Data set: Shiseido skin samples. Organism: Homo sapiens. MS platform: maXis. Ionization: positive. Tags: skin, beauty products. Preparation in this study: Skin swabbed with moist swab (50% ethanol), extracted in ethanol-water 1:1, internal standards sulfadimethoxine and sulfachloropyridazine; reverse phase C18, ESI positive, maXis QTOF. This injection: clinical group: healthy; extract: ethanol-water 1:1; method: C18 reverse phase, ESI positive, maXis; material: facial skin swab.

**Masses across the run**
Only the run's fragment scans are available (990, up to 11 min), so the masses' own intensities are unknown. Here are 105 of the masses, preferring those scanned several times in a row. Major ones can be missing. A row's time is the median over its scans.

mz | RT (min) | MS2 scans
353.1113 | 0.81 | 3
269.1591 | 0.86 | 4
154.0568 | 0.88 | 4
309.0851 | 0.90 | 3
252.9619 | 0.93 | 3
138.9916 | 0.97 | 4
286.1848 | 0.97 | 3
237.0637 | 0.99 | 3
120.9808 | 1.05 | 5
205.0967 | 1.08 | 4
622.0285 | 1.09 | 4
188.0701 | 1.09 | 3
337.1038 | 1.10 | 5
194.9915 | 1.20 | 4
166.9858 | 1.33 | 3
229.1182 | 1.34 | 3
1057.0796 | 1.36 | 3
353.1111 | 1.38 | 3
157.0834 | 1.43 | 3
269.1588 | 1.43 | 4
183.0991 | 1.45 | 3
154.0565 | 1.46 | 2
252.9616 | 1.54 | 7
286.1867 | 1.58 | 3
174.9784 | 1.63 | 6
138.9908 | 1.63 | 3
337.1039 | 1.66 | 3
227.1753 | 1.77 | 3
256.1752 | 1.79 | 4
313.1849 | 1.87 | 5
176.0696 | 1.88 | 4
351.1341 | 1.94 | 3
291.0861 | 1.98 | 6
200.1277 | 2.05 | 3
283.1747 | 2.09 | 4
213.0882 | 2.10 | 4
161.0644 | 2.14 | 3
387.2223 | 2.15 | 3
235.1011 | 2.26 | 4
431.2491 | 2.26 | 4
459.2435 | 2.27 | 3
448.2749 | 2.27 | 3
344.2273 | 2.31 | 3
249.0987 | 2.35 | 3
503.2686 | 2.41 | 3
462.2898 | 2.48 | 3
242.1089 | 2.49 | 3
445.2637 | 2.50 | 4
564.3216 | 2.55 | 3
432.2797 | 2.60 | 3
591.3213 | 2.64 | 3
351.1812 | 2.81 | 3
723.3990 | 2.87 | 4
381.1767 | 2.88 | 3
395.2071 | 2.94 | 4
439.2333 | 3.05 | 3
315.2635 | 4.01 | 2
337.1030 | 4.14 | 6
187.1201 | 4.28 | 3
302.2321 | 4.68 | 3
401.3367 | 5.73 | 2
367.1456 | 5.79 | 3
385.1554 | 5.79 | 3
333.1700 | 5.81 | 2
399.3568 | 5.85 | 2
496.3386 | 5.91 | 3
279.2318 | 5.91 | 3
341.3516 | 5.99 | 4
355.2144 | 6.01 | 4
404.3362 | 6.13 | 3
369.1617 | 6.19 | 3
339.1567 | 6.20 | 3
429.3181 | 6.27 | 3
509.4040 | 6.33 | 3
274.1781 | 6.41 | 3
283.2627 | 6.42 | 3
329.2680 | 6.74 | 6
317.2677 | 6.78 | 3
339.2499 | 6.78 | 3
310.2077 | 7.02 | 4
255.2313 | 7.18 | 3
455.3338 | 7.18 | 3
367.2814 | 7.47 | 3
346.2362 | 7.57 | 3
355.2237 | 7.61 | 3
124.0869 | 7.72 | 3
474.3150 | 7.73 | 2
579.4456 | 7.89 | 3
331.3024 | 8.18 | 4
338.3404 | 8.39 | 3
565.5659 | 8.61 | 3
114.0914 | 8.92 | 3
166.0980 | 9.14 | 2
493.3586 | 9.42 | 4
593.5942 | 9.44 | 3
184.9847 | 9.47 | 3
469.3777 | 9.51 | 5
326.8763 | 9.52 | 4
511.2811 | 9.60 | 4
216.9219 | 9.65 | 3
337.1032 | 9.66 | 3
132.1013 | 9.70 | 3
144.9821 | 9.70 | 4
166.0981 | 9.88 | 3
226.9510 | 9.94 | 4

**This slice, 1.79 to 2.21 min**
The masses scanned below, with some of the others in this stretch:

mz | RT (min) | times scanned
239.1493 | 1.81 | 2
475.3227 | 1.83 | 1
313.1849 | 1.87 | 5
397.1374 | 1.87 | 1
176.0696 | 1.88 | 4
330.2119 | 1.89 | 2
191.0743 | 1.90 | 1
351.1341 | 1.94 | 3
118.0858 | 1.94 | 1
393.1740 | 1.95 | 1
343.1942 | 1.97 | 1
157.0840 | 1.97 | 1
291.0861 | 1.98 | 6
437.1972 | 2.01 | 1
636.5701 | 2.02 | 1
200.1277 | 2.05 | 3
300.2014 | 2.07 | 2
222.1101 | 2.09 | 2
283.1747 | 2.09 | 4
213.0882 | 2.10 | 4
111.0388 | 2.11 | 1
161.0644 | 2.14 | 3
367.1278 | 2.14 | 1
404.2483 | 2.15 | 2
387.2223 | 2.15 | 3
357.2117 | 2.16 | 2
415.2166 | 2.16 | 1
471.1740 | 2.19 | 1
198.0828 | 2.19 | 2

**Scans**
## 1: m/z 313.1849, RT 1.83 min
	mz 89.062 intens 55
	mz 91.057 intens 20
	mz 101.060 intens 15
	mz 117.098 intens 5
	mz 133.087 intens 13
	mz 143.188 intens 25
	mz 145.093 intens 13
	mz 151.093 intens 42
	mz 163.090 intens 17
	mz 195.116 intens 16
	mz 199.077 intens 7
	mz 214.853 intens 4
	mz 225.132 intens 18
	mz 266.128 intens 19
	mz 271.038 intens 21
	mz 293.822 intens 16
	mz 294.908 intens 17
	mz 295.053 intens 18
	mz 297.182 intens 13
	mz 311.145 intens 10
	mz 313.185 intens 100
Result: Ion formula C13H29O8+; adduct and structure open. A better scan would help confirm this. Some main peaks are unassigned, so the spectrum may be mixed.

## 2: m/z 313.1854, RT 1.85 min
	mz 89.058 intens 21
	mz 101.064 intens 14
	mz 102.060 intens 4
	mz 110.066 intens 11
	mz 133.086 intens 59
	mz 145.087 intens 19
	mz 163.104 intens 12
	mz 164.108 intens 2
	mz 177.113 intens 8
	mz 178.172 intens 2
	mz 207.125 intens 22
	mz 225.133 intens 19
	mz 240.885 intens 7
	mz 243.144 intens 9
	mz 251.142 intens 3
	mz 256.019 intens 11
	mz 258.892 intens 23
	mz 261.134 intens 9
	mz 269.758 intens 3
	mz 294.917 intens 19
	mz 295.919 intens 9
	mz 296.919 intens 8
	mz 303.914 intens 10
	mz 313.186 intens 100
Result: Ion C13H29O8+, likely [M+H]+ of C13H28O8; structure open. (p = 0.92). Class: Glycerolipids. A better scan would help confirm this.
Assigned peaks: 89.058: C4H9O2+; 133.086: C6H13O3+; 145.087: C7H13O3+; 177.113: C8H17O4+; 207.125: C9H19O5+; 225.133: C9H21O6+; 261.134: C12H21O6+; 313.186: C13H29O8+ (precursor)
Candidates for C13H28O8 [M+H]+, with the chance of each: OCCOCCOCCOCC(O)COCCOCCO (in silico) 9%; pentaerythritol ethoxylate (3/4 EO/OH), OCCOCC(COCCO)(COCCO)COCCO 5%; OCCOCCOCCOCCOCC(O)COCCO (in silico) 3%; other 83%

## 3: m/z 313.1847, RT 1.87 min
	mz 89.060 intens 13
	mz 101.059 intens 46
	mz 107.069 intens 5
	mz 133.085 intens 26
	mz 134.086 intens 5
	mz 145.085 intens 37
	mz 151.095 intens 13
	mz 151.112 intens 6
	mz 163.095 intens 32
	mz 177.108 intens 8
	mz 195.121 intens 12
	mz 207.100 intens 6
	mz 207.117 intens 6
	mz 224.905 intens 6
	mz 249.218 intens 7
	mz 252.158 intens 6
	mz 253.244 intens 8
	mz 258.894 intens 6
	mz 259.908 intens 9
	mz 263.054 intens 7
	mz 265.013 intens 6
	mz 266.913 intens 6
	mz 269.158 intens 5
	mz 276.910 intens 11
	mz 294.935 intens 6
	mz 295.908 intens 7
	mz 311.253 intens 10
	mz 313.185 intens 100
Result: Ion C13H29O8+, likely [M+H]+ of C13H28O8; structure open. (p = 0.91).
Assigned peaks: 89.060: C4H9O2+; 101.059: C5H9O2+; 107.069: C4H11O3+; 133.085: C6H13O3+; 145.085: C7H13O3+; 151.095: C6H15O4+; 151.112: C10H15O+; 163.095: C7H15O4+; 195.121: C8H19O5+; 269.158: C11H25O7+; 313.185: C13H29O8+ (precursor)
Candidates for C13H28O8 [M+H]+, with the chance of each: OCCOCCOCCOCC(O)COCCOCCO (in silico) 10%; pentaerythritol ethoxylate (3/4 EO/OH), OCCOCC(COCCO)(COCCO)COCCO 6%; OCCOCCOCCOCCOCC(O)COCCO (in silico) 3%; other 81%

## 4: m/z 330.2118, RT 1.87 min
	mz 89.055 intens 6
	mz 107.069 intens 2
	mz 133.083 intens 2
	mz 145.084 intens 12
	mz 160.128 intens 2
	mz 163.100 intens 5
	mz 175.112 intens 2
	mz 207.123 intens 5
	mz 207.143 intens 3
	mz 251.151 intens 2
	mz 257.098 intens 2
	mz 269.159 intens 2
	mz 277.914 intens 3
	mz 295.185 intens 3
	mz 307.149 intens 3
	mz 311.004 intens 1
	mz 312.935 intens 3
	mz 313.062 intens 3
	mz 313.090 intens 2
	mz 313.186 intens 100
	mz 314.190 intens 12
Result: Comes out with scan 2, and the two masses fit one molecule, C13H28O8, as [M+H]+ there and [M+NH4]+ here. So this ion is probably C13H32NO8+.
Assigned peaks: 313.186: C13H29O8+

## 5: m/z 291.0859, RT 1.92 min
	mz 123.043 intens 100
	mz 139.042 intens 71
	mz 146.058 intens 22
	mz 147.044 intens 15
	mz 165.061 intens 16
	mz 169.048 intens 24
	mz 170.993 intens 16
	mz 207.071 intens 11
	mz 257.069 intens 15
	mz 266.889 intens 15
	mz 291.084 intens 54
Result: Ion formula C15H15O6+; adduct and structure open. A better scan would help confirm this.

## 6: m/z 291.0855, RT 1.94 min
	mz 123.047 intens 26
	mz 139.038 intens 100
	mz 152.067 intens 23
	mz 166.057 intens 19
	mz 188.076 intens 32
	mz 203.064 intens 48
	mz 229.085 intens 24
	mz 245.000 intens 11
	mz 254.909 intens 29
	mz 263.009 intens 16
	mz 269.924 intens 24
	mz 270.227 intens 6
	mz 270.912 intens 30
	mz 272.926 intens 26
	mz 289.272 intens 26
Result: Ion formula C15H15O6+; adduct and structure open. A better scan would help confirm this. Some main peaks are unassigned, so the spectrum may be mixed.

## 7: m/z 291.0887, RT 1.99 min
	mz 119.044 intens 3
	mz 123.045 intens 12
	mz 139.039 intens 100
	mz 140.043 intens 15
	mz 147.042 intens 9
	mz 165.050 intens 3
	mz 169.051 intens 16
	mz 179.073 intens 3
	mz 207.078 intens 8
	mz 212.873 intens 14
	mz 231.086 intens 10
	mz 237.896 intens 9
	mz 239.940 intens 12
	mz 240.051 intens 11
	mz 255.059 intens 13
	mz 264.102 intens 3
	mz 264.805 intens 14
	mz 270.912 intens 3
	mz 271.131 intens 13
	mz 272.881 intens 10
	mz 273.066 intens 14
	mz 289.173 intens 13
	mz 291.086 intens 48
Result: Ion formula C15H15O6+; adduct and structure open.

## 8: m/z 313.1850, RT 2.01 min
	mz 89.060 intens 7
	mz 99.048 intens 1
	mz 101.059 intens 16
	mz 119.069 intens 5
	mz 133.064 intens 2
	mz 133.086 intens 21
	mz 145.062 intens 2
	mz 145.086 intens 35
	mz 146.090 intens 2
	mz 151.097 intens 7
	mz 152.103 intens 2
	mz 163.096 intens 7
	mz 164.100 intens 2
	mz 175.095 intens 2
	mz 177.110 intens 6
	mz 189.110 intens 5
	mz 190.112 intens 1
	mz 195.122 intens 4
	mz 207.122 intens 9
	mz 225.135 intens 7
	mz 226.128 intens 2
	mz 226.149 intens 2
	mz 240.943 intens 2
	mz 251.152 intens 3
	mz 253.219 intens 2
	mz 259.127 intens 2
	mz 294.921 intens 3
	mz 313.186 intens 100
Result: Ion C13H29O8+, likely [M+H]+ of C13H28O8; structure open. (p = 0.96).
Assigned peaks: 89.060: C4H9O2+; 101.059: C5H9O2+; 119.069: C5H11O3+; 133.064: C9H9O+; 133.086: C6H13O3+; 145.086: C7H13O3+; 151.097: C6H15O4+; 163.096: C7H15O4+; 177.110: C8H17O4+; 195.122: C8H19O5+; 207.122: C9H19O5+; 225.135: C9H21O6+; 313.186: C13H29O8+ (precursor)
Candidates for C13H28O8 [M+H]+, with the chance of each: OCCOCCOCCOCC(O)COCCOCCO (in silico) 10%; pentaerythritol ethoxylate (3/4 EO/OH), OCCOCC(COCCO)(COCCO)COCCO 6%; OCCOCCOCCOCCOCC(O)COCCO (in silico) 3%; other 81%

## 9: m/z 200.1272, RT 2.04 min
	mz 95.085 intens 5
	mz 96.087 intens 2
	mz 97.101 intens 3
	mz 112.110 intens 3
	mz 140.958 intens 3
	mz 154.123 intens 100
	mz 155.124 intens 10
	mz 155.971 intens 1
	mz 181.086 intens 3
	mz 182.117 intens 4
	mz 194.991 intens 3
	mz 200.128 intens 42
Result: Ion C10H18NO3+, likely [M+H]+ of C10H17NO3; structure open. (p = 0.98).
Assigned peaks: 95.085: C7H11+; 154.123: C9H16NO+; 200.128: C10H18NO3+ (precursor)
Candidates for C10H17NO3 [M+H]+, with the chance of each: 4-(acetamidomethyl)cyclohexane-1-carboxylic acid, CC(=O)NCC1CCC(C(=O)O)CC1 27%; 1-acetamido-4-methylcyclohexane-1-carboxylic acid, CC(=O)NC1(C(=O)O)CCC(C)CC1 7%; 2-acetamido-2-cyclohexylacetic acid, CC(=O)NC(C(=O)O)C1CCCCC1 6%; other 60%

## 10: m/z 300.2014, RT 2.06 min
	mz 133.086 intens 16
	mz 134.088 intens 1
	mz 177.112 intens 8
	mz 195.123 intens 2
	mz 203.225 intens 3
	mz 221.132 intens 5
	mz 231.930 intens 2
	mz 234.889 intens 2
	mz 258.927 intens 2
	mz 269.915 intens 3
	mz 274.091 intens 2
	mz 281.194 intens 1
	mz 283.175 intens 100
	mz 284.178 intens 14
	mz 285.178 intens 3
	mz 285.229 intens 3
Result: Ion formula probably C12H30NO7+. This ion alone may not settle the call. (p = 0.88).
Assigned peaks: 133.086: C6H13O3+; 283.175: C12H27O7+

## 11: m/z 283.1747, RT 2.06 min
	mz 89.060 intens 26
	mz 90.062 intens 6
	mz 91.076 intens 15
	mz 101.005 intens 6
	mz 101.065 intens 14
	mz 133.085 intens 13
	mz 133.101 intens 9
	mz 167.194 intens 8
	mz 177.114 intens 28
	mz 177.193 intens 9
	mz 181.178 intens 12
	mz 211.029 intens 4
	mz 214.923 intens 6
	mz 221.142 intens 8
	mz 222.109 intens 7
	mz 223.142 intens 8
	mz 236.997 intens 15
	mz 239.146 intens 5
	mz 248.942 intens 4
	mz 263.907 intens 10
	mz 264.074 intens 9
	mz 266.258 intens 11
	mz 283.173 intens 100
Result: [M+H]+ of C12H26O7; a weak lead is Hexaethylene glycol, OCCOCCOCCOCCOCCOCCO or something close to it.

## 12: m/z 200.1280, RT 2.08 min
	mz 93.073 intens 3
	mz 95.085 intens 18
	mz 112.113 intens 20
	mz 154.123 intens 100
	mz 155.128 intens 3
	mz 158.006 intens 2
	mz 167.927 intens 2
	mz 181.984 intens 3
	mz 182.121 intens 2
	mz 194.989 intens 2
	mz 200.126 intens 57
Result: Ion C10H18NO3+, likely [M+H]+ of C10H17NO3; structure open. (p = 0.98).
Assigned peaks: 95.085: C7H11+; 112.113: C7H14N+; 154.123: C9H16NO+; 200.126: C10H18NO3+ (precursor)
Candidates for C10H17NO3 [M+H]+, with the chance of each: 4-(acetamidomethyl)cyclohexane-1-carboxylic acid, CC(=O)NCC1CCC(C(=O)O)CC1 27%; 1-acetamido-4-methylcyclohexane-1-carboxylic acid, CC(=O)NC1(C(=O)O)CCC(C)CC1 7%; 2-acetamido-2-cyclohexylacetic acid, CC(=O)NC(C(=O)O)C1CCCCC1 6%; other 60%

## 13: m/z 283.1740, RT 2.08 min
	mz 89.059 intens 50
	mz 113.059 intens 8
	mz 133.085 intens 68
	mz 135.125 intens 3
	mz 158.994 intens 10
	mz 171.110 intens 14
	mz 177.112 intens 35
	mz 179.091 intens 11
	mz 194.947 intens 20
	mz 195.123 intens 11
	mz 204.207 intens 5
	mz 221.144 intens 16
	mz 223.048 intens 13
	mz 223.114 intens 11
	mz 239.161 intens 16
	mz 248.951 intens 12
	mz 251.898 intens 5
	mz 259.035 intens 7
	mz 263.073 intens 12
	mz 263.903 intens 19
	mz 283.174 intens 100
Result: Ion C12H27O7+, likely [M+H]+ of C12H26O7; structure open. (p = 0.76).
Assigned peaks: 89.059: C4H9O2+; 113.059: C6H9O2+; 133.085: C6H13O3+; 177.112: C8H17O4+; 179.091: C7H15O5+; 195.123: C8H19O5+; 283.174: C12H27O7+ (precursor)
Candidates for C12H26O7 [M+H]+, with the chance of each: Hexaethylene glycol, OCCOCCOCCOCCOCCOCCO 39%; other 61%

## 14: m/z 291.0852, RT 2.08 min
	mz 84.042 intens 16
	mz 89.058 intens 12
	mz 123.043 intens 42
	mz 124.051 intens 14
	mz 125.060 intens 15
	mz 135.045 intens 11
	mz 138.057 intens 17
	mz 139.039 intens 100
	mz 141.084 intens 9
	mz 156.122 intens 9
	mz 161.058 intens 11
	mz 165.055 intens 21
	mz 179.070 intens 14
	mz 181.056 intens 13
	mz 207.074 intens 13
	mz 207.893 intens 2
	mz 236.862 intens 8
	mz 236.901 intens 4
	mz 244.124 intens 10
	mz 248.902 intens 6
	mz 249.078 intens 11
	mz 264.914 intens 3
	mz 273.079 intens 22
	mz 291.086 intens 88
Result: Ion C15H15O6+, likely [M+H]+ of C15H14O6; structure open. (p = 0.86).
Assigned peaks: 89.058: C4H9O2+; 123.043: C7H7O2+; 125.060: C7H9O2+; 135.045: C8H7O2+; 139.039: C7H7O3+; 165.055: C9H9O3+; 179.070: C10H11O3+; 249.078: C13H13O5+; 273.079: C15H13O5+; 291.086: C15H15O6+ (precursor)
Candidates for C15H14O6 [M+H]+, with the chance of each: epicatechin, Oc1cc(O)c2c(c1)OC(c1ccc(O)c(O)c1)C(O)C2 39%; O=C1C=CC(C2Oc3cc(O)cc(O)c3CC2O)CC1=O 3%; 3`,4,4`,5,7-Pentahydroxyflavan, Oc1cc(O)c2c(c1)OC(c1ccc(O)c(O)c1)CC2O 3%; other 55%

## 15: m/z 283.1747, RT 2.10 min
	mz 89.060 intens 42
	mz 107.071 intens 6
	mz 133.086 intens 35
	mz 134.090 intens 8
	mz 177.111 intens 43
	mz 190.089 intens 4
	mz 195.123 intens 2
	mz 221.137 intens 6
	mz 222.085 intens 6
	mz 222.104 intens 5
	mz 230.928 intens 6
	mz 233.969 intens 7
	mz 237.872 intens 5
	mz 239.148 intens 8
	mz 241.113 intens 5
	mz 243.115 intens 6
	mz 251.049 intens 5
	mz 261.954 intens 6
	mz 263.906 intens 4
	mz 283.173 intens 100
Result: [M+H]+ of C12H26O7; a weak lead is Hexaethylene glycol, OCCOCCOCCOCCOCCOCCO or something close to it. A better scan would help confirm this. (p = 0.59).
Assigned peaks: 89.060: C4H9O2+; 107.071: C4H11O3+; 133.086: C6H13O3+; 177.111: C8H17O4+; 195.123: C8H19O5+; 221.137: C10H21O5+; 239.148: C10H23O6+; 283.173: C12H27O7+ (precursor)
Candidates for C12H26O7 [M+H]+, with the chance of each: Hexaethylene glycol, OCCOCCOCCOCCOCCOCCO 35%; other 65%

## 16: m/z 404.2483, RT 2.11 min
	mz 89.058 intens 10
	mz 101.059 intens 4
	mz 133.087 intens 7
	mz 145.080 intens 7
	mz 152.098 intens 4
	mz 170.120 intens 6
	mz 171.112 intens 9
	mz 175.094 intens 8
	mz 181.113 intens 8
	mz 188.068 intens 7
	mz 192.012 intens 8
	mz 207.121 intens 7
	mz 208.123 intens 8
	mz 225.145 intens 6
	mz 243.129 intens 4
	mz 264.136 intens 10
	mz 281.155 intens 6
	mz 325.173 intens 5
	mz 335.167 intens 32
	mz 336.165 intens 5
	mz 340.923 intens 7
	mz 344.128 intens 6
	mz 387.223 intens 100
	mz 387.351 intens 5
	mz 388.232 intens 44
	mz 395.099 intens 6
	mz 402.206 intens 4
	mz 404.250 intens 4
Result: Precursor loses NH3 to 387.223. Low-mass fragments fit 89.058 C4H9O2+.

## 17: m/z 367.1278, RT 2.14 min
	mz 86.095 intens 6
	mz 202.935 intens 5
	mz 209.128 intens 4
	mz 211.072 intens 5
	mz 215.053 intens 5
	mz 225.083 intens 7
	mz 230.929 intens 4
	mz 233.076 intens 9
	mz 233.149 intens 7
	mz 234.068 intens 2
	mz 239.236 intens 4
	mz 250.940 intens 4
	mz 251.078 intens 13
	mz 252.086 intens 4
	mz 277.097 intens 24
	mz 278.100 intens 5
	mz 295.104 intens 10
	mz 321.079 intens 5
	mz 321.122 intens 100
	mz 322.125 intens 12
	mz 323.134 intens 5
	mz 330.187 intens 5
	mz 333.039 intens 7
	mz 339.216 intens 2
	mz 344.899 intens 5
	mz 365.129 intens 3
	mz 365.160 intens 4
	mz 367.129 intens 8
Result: Precursor loses CH2O2 to 321.122. Low-mass fragments fit 86.095 C5H12N+. Ranked ion formulas (unconfirmed): C18H18F3N2O3+ 0.41.

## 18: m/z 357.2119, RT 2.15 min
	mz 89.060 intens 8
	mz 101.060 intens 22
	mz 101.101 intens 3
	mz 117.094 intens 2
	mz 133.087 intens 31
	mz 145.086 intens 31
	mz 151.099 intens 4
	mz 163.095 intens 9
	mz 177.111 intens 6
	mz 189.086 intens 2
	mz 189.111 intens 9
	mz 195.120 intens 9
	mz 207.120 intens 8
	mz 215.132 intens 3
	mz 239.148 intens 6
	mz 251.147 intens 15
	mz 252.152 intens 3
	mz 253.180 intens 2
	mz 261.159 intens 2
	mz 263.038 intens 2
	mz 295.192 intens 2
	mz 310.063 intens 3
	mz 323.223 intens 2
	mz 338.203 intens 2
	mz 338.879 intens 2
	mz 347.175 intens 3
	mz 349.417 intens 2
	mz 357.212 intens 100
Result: Ion C15H33O9+, likely [M+H]+ of C15H32O9; structure open. (p = 0.96).
Assigned peaks: 89.060: C4H9O2+; 101.060: C5H9O2+; 133.087: C6H13O3+; 145.086: C7H13O3+; 163.095: C7H15O4+; 177.111: C8H17O4+; 189.111: C9H17O4+; 207.120: C9H19O5+; 239.148: C10H23O6+; 251.147: C11H23O6+; 357.212: C15H33O9+ (precursor)
Candidates for C15H32O9 [M+H]+, with the chance of each: 1,3-bis[2-[2-(2-hydroxyethoxy)ethoxy]ethoxy]propan-2-ol, OCCOCCOCCOCC(O)COCCOCCOCCO 8%; OCCOCCOCC(COCCOCCO)OCCOCCO 8%; OCCOCCOCCOCCOCCOCCOCC(O)CO 4%; other 80%

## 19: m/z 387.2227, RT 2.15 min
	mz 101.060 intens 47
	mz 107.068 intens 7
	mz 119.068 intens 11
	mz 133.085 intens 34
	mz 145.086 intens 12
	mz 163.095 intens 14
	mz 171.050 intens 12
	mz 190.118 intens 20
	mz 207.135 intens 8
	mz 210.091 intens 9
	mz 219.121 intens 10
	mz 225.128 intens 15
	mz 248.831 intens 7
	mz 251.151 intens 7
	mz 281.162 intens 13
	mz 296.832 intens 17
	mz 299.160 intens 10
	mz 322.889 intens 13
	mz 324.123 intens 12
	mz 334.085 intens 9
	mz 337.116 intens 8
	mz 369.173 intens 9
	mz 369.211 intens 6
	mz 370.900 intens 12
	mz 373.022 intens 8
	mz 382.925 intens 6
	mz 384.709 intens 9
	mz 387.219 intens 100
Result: Ion formula probably C16H35O10+.

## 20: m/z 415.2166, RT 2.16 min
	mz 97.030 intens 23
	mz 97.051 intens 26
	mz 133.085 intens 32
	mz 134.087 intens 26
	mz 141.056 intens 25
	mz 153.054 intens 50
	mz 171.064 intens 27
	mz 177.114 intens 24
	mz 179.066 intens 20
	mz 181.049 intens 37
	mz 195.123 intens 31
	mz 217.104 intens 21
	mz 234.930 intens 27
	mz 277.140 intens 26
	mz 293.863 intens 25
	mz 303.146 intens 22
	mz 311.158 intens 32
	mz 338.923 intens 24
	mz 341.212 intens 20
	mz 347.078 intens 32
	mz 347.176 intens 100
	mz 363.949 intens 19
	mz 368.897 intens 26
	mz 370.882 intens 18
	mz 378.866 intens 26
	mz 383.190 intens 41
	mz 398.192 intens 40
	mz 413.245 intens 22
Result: Precursor loses NH3 to 398.192, CH4O to 383.190. Low-mass fragments fit 97.030 C5H5O2+.

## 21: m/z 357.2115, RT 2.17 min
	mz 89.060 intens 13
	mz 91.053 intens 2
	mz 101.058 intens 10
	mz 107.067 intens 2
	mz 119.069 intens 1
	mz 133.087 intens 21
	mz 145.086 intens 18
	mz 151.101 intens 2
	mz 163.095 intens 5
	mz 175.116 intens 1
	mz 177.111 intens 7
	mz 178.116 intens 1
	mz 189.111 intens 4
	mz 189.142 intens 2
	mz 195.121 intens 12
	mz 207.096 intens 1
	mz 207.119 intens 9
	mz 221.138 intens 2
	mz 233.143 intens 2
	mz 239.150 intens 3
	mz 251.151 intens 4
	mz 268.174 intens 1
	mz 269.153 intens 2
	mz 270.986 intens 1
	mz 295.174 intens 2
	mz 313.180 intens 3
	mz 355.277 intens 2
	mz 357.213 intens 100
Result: Ion C15H33O9+, likely [M+H]+ of C15H32O9; structure open. A better scan would help confirm this. (p = 0.73).
Assigned peaks: 89.060: C4H9O2+; 91.053: C7H7+; 101.058: C5H9O2+; 119.069: C5H11O3+; 133.087: C6H13O3+; 145.086: C7H13O3+; 163.095: C7H15O4+; 177.111: C8H17O4+; 189.111: C9H17O4+; 195.121: C8H19O5+; 221.138: C10H21O5+; 239.150: C10H23O6+; 251.151: C11H23O6+; 295.174: C13H27O7+; 357.213: C15H33O9+ (precursor)
Candidates for C15H32O9 [M+H]+, with the chance of each: OCCOCCOCC(COCCOCCO)OCCOCCO 16%; 1,3-bis[2-[2-(2-hydroxyethoxy)ethoxy]ethoxy]propan-2-ol, OCCOCCOCCOCC(O)COCCOCCOCCO 12%; OCCOCCOCC(COCCO)(COCCO)COCCO 7%; OCCOCCOCCOCCOCCOCCOCC(O)CO 3%; COC(O)COCCOCCOCCOCCOCCOCCO 3%; other 59%

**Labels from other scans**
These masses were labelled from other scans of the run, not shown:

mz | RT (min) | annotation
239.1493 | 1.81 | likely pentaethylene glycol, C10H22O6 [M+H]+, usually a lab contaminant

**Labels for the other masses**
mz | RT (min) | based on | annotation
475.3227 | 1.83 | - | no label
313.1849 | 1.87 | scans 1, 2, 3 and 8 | probably C13H28O8 [M+H]+
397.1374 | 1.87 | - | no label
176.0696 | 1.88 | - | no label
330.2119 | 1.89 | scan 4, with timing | probably [M+NH4]+ of the molecule that gives 313.1849 (C13H28O8)
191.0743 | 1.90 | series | probably an ethoxylated polymer, in a series with steps of C2H4O
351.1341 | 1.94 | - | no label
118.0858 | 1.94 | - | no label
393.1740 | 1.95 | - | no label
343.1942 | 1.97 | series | probably an ethoxylated polymer, in a series with steps of C2H4O
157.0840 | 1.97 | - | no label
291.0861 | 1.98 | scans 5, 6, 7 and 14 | probably C15H14O6 [M+H]+
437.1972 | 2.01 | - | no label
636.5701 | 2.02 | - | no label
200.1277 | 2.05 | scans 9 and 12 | probably C10H17NO3 [M+H]+
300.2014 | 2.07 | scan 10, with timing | probably [M+NH4]+ of the molecule that gives 283.1747 (tentatively Hexaethylene glycol or an isomer), usually a lab contaminant
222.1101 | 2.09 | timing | probably [M+Na]+ of the molecule that gives 200.1277 (C10H17NO3)
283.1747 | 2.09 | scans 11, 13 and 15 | tentatively Hexaethylene glycol or an isomer, C12H26O7 [M+H]+, usually a lab contaminant
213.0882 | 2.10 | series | probably an ethoxylated polymer, in a series with steps of C2H4O
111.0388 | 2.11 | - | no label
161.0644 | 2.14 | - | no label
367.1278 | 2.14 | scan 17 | no label
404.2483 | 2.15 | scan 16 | no label
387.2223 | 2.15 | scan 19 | tentatively C16H35O10+, in a PEG-type series, so probably a contaminant
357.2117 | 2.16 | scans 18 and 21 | probably C15H32O9 [M+H]+
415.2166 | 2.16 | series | probably an ethoxylated polymer, in a series with steps of C2H4O
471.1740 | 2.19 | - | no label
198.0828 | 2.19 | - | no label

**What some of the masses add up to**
- At 1.87 min, 2 masses probably come from one molecule, C13H28O8: 313.1849 [M+H]+ and 330.2119 [M+NH4]+.
- At 2.05 min, 2 masses probably come from one molecule, C10H17NO3: 200.1277 [M+H]+ and 222.1101 [M+Na]+.
- At 2.09 min, 2 masses probably come from one molecule, tentatively Hexaethylene glycol or an isomer (C12H26O7), usually a lab contaminant: 283.1747 [M+H]+ and 300.2014 [M+NH4]+.